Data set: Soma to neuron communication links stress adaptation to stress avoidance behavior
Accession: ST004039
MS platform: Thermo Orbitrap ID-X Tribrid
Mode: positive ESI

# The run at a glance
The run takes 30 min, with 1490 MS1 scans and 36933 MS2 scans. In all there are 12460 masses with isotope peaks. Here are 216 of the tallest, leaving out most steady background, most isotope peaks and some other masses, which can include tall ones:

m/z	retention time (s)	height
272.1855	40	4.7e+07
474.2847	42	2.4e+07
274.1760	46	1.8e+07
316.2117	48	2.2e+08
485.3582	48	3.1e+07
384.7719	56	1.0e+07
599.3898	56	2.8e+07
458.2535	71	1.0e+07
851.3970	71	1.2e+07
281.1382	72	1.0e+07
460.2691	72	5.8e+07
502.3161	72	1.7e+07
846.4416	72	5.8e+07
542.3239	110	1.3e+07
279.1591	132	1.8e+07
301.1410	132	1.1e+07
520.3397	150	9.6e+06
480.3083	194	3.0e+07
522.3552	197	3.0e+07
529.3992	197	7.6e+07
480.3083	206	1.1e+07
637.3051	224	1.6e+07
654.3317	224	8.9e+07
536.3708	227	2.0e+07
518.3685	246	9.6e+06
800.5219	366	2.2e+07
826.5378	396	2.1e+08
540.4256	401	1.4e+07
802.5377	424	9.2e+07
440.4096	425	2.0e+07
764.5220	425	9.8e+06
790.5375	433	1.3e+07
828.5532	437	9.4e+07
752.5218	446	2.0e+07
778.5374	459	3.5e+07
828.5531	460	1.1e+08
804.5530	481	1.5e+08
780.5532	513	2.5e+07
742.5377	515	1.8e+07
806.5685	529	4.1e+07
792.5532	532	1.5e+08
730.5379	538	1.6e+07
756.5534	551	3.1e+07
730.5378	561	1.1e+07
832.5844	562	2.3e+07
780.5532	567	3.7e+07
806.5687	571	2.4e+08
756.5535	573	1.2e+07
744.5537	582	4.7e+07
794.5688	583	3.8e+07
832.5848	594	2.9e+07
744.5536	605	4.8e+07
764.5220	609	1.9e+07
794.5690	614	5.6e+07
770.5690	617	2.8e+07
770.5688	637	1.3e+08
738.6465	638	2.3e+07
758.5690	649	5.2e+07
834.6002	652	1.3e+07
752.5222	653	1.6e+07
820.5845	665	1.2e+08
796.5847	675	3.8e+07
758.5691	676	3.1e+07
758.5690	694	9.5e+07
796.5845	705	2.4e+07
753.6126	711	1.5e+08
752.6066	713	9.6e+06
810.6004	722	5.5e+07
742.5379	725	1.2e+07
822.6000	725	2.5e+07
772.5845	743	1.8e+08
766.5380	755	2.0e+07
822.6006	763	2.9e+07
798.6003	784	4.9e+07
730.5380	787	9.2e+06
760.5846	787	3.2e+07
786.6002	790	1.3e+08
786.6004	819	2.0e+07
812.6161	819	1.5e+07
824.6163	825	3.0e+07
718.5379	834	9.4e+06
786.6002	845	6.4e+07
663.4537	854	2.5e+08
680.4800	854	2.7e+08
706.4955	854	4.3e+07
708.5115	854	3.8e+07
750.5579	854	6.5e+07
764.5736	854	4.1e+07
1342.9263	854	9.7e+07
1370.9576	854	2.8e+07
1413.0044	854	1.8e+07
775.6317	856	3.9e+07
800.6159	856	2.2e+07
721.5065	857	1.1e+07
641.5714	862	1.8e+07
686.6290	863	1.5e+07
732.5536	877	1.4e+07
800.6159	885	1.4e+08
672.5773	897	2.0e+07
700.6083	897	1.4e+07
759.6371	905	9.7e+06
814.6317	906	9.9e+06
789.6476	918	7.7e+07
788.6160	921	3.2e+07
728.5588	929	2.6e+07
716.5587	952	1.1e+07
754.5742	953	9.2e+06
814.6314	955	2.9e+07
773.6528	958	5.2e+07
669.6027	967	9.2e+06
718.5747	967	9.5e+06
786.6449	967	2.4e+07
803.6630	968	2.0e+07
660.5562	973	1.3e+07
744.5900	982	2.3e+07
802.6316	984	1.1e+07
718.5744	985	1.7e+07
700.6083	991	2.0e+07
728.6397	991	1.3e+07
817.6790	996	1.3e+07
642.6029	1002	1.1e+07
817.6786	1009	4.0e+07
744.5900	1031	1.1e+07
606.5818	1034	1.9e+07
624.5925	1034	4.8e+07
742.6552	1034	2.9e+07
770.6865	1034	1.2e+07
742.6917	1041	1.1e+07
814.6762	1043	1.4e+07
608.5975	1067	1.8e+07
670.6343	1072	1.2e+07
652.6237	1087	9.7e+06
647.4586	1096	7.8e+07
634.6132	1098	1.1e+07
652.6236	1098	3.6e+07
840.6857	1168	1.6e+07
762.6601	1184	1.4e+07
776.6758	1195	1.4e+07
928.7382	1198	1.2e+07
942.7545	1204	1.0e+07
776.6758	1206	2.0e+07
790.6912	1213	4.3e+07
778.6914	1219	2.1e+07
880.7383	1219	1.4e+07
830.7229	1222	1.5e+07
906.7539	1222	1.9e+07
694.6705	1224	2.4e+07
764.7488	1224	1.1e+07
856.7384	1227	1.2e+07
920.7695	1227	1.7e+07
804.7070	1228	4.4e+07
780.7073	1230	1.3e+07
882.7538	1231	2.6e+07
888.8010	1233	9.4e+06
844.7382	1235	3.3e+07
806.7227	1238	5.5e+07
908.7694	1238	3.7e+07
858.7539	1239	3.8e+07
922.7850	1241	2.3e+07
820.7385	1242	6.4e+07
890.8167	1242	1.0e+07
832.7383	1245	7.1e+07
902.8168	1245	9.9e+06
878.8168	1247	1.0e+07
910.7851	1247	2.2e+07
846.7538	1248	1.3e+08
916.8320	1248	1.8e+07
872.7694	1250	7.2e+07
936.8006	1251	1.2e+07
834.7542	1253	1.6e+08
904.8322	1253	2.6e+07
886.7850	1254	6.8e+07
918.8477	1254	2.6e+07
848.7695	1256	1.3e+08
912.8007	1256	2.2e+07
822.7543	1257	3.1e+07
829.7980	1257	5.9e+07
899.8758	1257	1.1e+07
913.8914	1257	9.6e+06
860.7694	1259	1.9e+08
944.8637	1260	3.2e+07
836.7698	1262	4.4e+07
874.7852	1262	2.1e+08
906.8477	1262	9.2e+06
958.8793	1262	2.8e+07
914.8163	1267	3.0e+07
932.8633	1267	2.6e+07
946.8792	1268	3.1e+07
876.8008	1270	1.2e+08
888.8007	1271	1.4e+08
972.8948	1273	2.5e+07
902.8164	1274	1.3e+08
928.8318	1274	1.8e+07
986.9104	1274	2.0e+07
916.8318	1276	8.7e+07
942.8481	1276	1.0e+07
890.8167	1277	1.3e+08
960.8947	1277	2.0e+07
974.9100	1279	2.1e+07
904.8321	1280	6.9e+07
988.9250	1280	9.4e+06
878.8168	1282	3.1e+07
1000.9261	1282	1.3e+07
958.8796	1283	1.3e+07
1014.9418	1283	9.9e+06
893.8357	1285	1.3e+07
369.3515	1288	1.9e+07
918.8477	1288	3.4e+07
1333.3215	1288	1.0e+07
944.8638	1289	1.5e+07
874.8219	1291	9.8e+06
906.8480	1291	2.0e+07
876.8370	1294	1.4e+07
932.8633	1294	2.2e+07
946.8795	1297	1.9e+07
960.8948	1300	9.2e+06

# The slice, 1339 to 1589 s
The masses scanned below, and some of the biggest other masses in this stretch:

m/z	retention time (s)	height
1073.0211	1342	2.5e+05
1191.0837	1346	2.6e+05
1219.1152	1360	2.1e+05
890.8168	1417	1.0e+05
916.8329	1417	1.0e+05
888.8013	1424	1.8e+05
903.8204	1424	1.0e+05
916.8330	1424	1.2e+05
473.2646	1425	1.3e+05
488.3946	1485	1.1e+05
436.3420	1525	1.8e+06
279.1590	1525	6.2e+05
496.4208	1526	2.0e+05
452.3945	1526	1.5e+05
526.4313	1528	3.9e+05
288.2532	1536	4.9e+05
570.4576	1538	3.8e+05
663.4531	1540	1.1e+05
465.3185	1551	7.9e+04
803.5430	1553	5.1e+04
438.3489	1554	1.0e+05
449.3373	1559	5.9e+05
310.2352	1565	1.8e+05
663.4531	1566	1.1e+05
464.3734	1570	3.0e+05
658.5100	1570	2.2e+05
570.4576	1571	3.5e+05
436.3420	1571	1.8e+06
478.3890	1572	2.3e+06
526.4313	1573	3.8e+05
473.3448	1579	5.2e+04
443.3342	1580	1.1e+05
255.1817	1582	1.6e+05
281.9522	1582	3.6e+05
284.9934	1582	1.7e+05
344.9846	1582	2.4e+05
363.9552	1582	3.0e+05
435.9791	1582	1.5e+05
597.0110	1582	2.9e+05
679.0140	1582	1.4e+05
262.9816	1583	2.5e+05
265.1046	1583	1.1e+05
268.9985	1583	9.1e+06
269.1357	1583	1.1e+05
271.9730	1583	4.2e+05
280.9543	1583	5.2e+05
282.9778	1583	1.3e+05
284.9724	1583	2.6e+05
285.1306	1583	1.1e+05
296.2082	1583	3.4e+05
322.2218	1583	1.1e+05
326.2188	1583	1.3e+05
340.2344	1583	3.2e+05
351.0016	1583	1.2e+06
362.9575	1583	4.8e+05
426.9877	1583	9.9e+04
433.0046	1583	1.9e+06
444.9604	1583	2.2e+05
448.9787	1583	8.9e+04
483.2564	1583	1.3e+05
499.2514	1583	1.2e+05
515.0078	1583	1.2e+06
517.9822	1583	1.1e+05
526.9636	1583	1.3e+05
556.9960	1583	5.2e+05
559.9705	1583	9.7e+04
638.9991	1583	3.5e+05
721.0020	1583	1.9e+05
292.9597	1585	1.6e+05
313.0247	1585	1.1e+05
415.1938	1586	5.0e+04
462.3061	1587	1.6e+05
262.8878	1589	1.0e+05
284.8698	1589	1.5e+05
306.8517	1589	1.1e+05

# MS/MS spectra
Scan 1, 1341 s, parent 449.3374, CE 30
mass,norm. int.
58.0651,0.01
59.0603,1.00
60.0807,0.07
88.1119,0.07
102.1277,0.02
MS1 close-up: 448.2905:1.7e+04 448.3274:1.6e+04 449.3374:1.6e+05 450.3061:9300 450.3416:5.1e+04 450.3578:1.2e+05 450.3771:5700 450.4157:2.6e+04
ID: Level 4: C26H45N2O4+.
Peaks: 59.0603: C2H7N2+; 60.0807: C3H10N+; 88.1119: C5H14N+

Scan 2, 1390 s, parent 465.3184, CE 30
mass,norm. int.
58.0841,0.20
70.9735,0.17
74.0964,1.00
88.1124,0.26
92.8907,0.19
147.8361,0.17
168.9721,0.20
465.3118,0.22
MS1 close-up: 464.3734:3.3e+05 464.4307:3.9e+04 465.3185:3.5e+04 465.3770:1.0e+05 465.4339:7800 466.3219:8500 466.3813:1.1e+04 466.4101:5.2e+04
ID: The ion is C25H46NaO6+. Another ion of the same compound would help confirm this. Some main peaks are unassigned, so the spectrum may be mixed. The spectrum may be mixed.

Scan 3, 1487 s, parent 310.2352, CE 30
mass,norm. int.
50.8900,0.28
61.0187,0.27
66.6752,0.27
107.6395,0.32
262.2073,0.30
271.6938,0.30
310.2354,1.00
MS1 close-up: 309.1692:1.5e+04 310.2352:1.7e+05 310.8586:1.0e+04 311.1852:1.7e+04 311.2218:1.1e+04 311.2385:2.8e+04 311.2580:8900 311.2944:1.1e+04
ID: The ion is C16H33NNaO3+. Another ion of the same compound would help confirm this. Some main peaks are unassigned, so the spectrum may be mixed.

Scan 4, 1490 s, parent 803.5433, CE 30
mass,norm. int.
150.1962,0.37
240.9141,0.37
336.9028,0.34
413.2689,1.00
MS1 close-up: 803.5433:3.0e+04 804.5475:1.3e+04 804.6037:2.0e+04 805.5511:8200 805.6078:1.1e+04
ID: Best ion formula, uncertain: C48H76NaO8+. Some main peaks are unassigned, so the spectrum may be mixed.

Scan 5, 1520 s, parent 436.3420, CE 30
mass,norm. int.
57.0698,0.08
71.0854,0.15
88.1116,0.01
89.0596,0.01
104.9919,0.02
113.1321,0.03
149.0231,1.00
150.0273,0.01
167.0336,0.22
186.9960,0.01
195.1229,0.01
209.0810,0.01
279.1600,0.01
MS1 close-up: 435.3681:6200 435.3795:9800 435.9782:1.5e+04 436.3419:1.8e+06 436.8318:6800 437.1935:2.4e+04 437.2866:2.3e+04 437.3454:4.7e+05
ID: C26H46NO4+; most likely C26H42O4 as [M+NH4]+. No structure assigned. Likely class: Benzene and substituted derivatives.
Peaks: 57.0698: C4H9+; 71.0854: C5H11+; 149.0231: C8H5O3+; 167.0336: C8H7O4+

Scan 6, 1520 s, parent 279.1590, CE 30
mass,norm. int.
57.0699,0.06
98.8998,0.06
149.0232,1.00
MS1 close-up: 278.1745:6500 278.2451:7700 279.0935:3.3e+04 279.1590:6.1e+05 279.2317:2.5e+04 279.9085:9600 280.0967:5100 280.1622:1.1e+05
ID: The ion is C16H23O4+. Likely class: Benzene and substituted derivatives.
Peaks: 57.0699: C4H9+; 149.0232: C8H5O3+ (C8H18O lost)
Candidates for C16H22O4 [M+H]+, with the chance of each: Dibutyl phthalate, CCCCOC(=O)c1ccccc1C(=O)OCCCC (0.32); Diisobutyl phthalate, CC(C)COC(=O)c1ccccc1C(=O)OCC(C)C (0.09); Octyl hydrogen phthalate, CCCCCCCCOC(=O)c1ccccc1C(=O)O (0.07); other (0.52)

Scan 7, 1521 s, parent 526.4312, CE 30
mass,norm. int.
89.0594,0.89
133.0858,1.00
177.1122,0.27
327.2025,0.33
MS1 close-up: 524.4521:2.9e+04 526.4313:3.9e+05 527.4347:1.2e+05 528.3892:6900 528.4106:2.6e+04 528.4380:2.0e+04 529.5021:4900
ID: C27H60NO8+; most likely C27H56O8 as [M+NH4]+. No structure assigned. Likely class: Organooxygen compounds.
Candidates for C27H56O8 [M+NH4]+, with the chance of each: CCCCCCCCCCCCCOCCOCCOCCOCCOCCOCCOCCO (0.19); CCCCCCCCCCCC(C)OCCOCCOCCOCCOCCOCCOCCO (in silico) (0.10); other (0.71)

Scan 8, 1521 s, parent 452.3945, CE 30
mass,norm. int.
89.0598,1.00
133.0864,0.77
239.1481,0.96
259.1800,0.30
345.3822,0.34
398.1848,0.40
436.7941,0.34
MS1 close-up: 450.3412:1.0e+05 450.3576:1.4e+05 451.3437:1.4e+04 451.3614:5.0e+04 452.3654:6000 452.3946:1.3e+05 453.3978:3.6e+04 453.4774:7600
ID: C24H54NO6+; most likely C24H50O6 as [M+NH4]+. No structure assigned. Likely class: Organooxygen compounds.
Peaks: 239.1481: C10H23O6+

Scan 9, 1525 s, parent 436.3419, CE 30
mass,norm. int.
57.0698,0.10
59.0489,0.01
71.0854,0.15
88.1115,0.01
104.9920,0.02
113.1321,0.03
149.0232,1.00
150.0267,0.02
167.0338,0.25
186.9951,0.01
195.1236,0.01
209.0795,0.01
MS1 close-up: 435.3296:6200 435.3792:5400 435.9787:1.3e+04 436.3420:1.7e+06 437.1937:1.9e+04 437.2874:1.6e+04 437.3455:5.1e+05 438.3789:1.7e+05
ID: C26H46NO4+; most likely C26H42O4 as [M+NH4]+. No structure assigned. Likely class: Benzene and substituted derivatives.
Peaks: 57.0698: C4H9+; 71.0854: C5H11+; 149.0232: C8H5O3+; 167.0338: C8H7O4+

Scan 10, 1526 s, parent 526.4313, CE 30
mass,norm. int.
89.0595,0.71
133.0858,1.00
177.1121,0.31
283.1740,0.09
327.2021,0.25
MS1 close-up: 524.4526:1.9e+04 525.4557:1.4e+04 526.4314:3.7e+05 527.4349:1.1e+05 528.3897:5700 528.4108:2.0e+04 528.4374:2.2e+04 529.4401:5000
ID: C27H60NO8+; most likely C27H56O8 as [M+NH4]+. No structure assigned. Likely class: Organooxygen compounds.
Peaks: 283.1740: C12H27O7+
Candidates for C27H56O8 [M+NH4]+, with the chance of each: CCCCCCCCCCCCCOCCOCCOCCOCCOCCOCCOCCO (0.19); CCCCCCCCCCCC(C)OCCOCCOCCOCCOCCOCCOCCO (in silico) (0.10); other (0.71)

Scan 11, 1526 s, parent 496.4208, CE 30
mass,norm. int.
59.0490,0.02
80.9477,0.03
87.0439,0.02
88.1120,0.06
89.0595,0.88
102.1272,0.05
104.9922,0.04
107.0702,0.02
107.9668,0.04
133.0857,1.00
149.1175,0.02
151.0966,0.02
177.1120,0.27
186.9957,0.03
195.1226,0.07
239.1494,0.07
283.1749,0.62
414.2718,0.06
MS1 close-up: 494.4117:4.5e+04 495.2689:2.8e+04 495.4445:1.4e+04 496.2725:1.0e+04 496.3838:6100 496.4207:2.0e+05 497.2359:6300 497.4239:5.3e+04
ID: C26H58NO7+; most likely C26H54O7 as [M+NH4]+. No structure assigned. Likely class: Organooxygen compounds.
Peaks: 195.1226: C8H19O5+; 239.1494: C10H23O6+; 283.1749: C12H27O7+

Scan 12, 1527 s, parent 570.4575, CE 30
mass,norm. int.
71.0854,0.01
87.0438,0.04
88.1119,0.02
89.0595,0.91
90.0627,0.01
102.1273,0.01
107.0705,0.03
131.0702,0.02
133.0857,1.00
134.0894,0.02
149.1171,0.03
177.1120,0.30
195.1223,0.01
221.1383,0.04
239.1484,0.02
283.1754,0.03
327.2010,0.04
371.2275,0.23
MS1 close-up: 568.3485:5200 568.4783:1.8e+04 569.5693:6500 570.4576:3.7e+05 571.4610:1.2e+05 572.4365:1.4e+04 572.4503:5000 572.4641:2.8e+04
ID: C29H64NO9+; most likely C29H60O9 as [M+NH4]+. No structure assigned. Likely class: Organooxygen compounds.
Peaks: 89.0595: C4H9O2+; 133.0857: C6H13O3+; 177.1120: C8H17O4+; 371.2275: C16H35O9+ (C13H29N lost)
Candidates for C29H60O9 [M+NH4]+, with the chance of each: CCCCCCCCCCCC(C)OCCOCCOCCOCCOCCOCCOCCOCCO (0.26); CCCCCCCCCCCCCOCCOCCOCCOCCOCCOCCOCCOCCO (0.14); CCCCCCCCCCC(CC)OCCOCCOCCOCCOCCOCCOCCOCCO (in silico) (0.04); CCCCCCC(CCCCCC)OCCOCCOCCOCCOCCOCCOCCOCCO (in silico) (0.03); other (0.53)

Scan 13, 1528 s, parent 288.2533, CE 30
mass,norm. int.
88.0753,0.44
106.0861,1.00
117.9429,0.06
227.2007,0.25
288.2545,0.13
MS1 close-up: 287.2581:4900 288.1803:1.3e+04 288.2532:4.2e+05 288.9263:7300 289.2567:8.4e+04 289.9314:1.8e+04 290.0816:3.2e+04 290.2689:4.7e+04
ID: [M+H]+ of C16H33NO3: Lauryl diethanolamide, CCCCCCCCCCCC(=O)N(CCO)CCO, or an isomer much like it. Likely class: Fatty Acyls.
Peaks: 88.0753: C4H10NO+; 106.0861: C4H12NO2+ (C12H22O lost); 227.2007: C14H27O2+ (C2H7NO lost); 288.2545: C16H34NO3+ precursor
Candidates for C16H33NO3 [M+H]+, with the chance of each: Lauryl diethanolamide, CCCCCCCCCCCC(=O)N(CCO)CCO (0.16); other (0.84)

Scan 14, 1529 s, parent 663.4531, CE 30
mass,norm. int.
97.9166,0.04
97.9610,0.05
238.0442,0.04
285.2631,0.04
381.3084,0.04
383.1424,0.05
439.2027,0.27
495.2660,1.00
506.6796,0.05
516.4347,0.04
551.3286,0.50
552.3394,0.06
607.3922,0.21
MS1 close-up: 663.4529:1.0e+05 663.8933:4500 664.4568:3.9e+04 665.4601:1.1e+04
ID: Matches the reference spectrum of Tris(2,4-di-tert-butylphenyl)phosphate. Formula C42H63O4P, ion [M+H]+, structure CC(C)(C)c1ccc(OP(=O)(Oc2ccc(C(C)(C)C)cc2C(C)(C)C)Oc2ccc(C(C)(C)C)cc2C(C)(C)C)c(C(C)(C)C)c1. Compound class: Organic phosphoric acids and derivatives.
Peaks: 439.2027: C26H32O4P+; 495.2660: C30H40O4P+ (C12H24 lost); 551.3286: C34H48O4P+ (C8H16 lost)

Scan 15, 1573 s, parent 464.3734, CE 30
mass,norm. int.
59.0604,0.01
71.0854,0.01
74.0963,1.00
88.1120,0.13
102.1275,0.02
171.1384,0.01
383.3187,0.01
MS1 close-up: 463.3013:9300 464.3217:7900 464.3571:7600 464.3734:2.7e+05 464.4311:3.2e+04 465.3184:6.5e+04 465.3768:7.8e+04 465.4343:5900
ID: Best ion formula, uncertain: C28H50NO4+.
Peaks: 74.0963: C4H12N+; 88.1120: C5H14N+

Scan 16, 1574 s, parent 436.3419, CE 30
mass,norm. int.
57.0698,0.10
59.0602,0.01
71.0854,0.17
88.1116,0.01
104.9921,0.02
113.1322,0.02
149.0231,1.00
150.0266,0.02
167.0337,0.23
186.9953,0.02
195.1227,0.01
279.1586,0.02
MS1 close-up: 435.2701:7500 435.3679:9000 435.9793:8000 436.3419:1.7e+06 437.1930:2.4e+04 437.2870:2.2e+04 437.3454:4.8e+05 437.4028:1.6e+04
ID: C26H46NO4+; most likely C26H42O4 as [M+NH4]+. No structure assigned. Likely class: Benzene and substituted derivatives.
Peaks: 57.0698: C4H9+; 71.0854: C5H11+; 149.0231: C8H5O3+; 167.0337: C8H7O4+

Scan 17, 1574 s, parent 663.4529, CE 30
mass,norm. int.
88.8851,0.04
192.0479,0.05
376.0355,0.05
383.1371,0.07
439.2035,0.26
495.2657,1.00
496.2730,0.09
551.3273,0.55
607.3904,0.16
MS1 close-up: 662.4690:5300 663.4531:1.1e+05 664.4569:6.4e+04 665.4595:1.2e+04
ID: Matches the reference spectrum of Tris(2,4-di-tert-butylphenyl)phosphate. Formula C42H63O4P, ion [M+H]+, structure CC(C)(C)c1ccc(OP(=O)(Oc2ccc(C(C)(C)C)cc2C(C)(C)C)Oc2ccc(C(C)(C)C)cc2C(C)(C)C)c(C(C)(C)C)c1. A positional isomer or stereoisomer could give the same spectrum. (Organic phosphoric acids and derivatives).
Peaks: 439.2035: C26H32O4P+; 495.2657: C30H40O4P+ (C12H24 lost); 551.3273: C34H48O4P+ (C8H16 lost); 607.3904: C38H56O4P+ (C4H8 lost)

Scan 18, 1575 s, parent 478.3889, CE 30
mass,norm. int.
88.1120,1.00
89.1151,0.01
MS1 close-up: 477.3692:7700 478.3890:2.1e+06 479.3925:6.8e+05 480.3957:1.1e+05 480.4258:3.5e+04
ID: The ion is C29H52NO4+. Likely class: Steroids and steroid derivatives.
Peaks: 88.1120: C5H14N+

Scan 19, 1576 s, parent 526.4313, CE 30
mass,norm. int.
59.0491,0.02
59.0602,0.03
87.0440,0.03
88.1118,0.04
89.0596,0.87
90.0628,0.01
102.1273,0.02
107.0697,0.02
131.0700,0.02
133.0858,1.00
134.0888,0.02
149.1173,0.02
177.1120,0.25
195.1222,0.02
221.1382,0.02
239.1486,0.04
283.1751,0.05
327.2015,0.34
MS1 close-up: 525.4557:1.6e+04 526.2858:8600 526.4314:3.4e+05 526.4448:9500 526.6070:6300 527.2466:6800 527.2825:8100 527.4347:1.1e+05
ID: C27H60NO8+; most likely C27H56O8 as [M+NH4]+. No structure assigned. Likely class: Organooxygen compounds.
Peaks: 239.1486: C10H23O6+; 283.1751: C12H27O7+; 327.2015: C14H31O8+ (C13H29N lost)
Candidates for C27H56O8 [M+NH4]+, with the chance of each: CCCCCCCCCCCCCOCCOCCOCCOCCOCCOCCOCCO (0.19); CCCCCCCCCCCC(C)OCCOCCOCCOCCOCCOCCOCCO (in silico) (0.10); other (0.71)

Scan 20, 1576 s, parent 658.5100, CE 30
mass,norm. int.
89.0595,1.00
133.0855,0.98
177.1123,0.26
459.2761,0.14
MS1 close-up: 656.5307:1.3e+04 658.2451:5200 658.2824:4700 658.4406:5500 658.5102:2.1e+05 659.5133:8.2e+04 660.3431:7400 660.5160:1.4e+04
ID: C33H72NO11+; most likely C33H68O11 as [M+NH4]+. No structure assigned. Likely class: Organooxygen compounds.
Peaks: 89.0595: C4H9O2+; 133.0855: C6H13O3+; 177.1123: C8H17O4+
Candidates for C33H68O11 [M+NH4]+, with the chance of each: C13-Alcohol-10-ethoxylate, CCCCCCCCCCCCCOCCOCCOCCOCCOCCOCCOCCOCCOCCOCCO (0.23); CCCCCCCCCCCC(C)OCCOCCOCCOCCOCCOCCOCCOCCOCCOCCO (0.20); CC(C)CCCCCCCCCCOCCOCCOCCOCCOCCOCCOCCOCCOCCOCCO (0.05); other (0.52)

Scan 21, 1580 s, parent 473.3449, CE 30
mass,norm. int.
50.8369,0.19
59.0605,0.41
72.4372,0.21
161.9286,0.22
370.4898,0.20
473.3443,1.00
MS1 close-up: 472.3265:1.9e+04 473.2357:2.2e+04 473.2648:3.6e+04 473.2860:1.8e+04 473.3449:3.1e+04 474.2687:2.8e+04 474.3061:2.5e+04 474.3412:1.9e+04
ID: Best ion formula, uncertain: C24H50NaO7+. Another ion of the same compound would help confirm this. Some main peaks are unassigned, so the spectrum may be mixed. The spectrum may be mixed.

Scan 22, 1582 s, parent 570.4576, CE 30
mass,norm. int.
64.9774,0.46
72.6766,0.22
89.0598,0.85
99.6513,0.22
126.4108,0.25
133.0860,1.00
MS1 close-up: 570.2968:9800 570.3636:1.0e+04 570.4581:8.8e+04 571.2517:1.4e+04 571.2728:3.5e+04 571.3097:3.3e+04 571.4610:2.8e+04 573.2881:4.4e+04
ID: C29H64NO9+; most likely C29H60O9 as [M+NH4]+. No structure assigned. Likely class: Organooxygen compounds. A better scan would help confirm this.
Peaks: 89.0598: C4H9O2+; 133.0860: C6H13O3+
Candidates for C29H60O9 [M+NH4]+, with the chance of each: CCCCCCCCCCCCCOCCOCCOCCOCCOCCOCCOCCOCCO (0.29); CC(C)CCCCCCCCCCOCCOCCOCCOCCOCCOCCOCCOCCO (0.04); CCCCCCCCCCCCOCC(C)OCCOCCOCCOCCOCCOCCOCCO (0.03); other (0.64)

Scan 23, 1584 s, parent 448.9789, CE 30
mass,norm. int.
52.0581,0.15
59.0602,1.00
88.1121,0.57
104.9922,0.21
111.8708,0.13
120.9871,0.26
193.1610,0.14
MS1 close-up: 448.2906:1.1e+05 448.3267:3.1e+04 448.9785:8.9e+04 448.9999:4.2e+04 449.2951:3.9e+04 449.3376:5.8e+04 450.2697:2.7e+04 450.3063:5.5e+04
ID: Fragments with one fitting formula: 88.1121 C5H14N+, 59.0602 C2H7N2+. The spectrum may be mixed.

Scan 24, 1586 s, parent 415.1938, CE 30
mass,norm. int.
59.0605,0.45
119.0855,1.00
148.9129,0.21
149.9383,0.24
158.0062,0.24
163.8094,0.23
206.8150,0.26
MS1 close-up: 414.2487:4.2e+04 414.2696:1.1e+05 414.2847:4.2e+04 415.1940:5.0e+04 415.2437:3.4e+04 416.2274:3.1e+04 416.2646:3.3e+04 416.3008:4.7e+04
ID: Fragments with one fitting formula: 119.0855 C9H11+, 59.0605 C2H7N2+. The spectrum may be mixed.

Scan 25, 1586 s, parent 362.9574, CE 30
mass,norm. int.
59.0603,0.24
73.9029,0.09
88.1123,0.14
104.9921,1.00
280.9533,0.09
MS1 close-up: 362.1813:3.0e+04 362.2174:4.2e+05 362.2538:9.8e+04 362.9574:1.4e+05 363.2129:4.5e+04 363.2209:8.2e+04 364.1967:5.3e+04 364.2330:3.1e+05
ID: Likely salt cluster ion: C2H11O9Na8+. The spectrum may be mixed.

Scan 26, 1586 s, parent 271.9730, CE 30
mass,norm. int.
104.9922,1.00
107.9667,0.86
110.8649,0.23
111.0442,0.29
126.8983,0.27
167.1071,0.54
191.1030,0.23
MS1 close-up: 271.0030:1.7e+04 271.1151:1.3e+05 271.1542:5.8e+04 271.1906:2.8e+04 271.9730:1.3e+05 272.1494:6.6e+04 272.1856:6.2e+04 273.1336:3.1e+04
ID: Likely salt cluster ion: C4H6NO7Na4+. The spectrum may be mixed.

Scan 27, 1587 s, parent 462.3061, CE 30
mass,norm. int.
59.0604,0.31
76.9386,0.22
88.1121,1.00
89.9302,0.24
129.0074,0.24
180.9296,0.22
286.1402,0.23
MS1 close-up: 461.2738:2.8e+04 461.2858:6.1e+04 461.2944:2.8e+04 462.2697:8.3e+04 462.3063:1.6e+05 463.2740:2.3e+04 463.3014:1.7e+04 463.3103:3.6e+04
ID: Fragments with one fitting formula: 88.1121 C5H14N+, 59.0604 C2H7N2+.

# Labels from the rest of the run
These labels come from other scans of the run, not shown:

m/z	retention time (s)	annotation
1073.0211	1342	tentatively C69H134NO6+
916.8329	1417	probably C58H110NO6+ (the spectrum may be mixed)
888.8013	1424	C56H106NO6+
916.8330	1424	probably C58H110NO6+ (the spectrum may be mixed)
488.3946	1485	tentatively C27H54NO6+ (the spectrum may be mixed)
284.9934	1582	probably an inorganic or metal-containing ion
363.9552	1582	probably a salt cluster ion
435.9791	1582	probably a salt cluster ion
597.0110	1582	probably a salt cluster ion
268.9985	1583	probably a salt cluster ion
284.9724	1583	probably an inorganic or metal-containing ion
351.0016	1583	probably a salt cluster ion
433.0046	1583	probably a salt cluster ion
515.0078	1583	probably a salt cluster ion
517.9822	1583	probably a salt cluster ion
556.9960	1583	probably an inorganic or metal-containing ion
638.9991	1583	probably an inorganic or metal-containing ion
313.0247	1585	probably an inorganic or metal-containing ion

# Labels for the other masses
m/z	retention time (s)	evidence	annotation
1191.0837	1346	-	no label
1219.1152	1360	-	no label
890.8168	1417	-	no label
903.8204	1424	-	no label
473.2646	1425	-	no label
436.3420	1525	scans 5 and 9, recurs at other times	probably C26H42O4 [M+NH4]+ (perhaps background, or a peak's tail)
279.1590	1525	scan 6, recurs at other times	C16H23O4+ (perhaps background, or a peak's tail)
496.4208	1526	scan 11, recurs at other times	probably C26H54O7 [M+NH4]+ (perhaps background, or a peak's tail)
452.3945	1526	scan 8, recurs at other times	probably C24H50O6 [M+NH4]+ (perhaps background, or a peak's tail)
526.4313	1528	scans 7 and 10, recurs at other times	probably C27H56O8 [M+NH4]+ (perhaps background, or a peak's tail)
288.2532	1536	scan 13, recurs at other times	Lauryl diethanolamide or an isomer, C16H33NO3 [M+H]+, usually a lab contaminant (perhaps background, or a peak's tail)
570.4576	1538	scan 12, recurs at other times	probably C29H60O9 [M+NH4]+ (perhaps background, or a peak's tail)
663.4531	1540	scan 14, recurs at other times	putatively Tris(2,4-di-tert-butylphenyl)phosphate, C42H63O4P [M+H]+, usually a lab contaminant (perhaps background, or a peak's tail)
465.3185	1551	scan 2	probably C25H46NaO6+ (the spectrum may be mixed)
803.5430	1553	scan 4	tentatively C48H76NaO8+ (the spectrum may be mixed)
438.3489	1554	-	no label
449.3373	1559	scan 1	C26H45N2O4+
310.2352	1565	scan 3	probably C16H33NNaO3+ (the spectrum may be mixed)
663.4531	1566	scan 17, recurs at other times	putatively Tris(2,4-di-tert-butylphenyl)phosphate, C42H63O4P [M+H]+, usually a lab contaminant (perhaps background, or a peak's tail)
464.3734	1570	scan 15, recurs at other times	tentatively C28H50NO4+ (perhaps background, or a peak's tail)
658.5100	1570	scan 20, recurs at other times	probably C33H68O11 [M+NH4]+ (perhaps background, or a peak's tail)
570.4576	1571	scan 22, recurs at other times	probably C29H60O9 [M+NH4]+ (perhaps background, or a peak's tail)
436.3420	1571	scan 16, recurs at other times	probably C26H42O4 [M+NH4]+ (perhaps background, or a peak's tail)
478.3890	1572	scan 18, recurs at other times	C29H52NO4+ (perhaps background, or a peak's tail)
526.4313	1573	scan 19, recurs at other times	probably C27H56O8 [M+NH4]+ (perhaps background, or a peak's tail)
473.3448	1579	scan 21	tentatively C24H50NaO7+ (the spectrum may be mixed)
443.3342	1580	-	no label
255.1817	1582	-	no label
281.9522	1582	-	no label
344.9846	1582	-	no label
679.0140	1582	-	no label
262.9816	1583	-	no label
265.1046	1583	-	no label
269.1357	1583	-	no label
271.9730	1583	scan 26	probably a salt cluster ion
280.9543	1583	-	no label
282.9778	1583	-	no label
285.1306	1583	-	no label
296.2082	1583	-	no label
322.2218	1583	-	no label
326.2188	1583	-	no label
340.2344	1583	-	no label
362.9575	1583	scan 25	probably a salt cluster ion
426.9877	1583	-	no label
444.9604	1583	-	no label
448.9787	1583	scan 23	no label
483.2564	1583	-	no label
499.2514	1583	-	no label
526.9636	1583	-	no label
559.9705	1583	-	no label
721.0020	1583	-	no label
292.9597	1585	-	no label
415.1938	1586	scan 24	no label
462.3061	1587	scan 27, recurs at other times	no label (perhaps background, or a peak's tail)
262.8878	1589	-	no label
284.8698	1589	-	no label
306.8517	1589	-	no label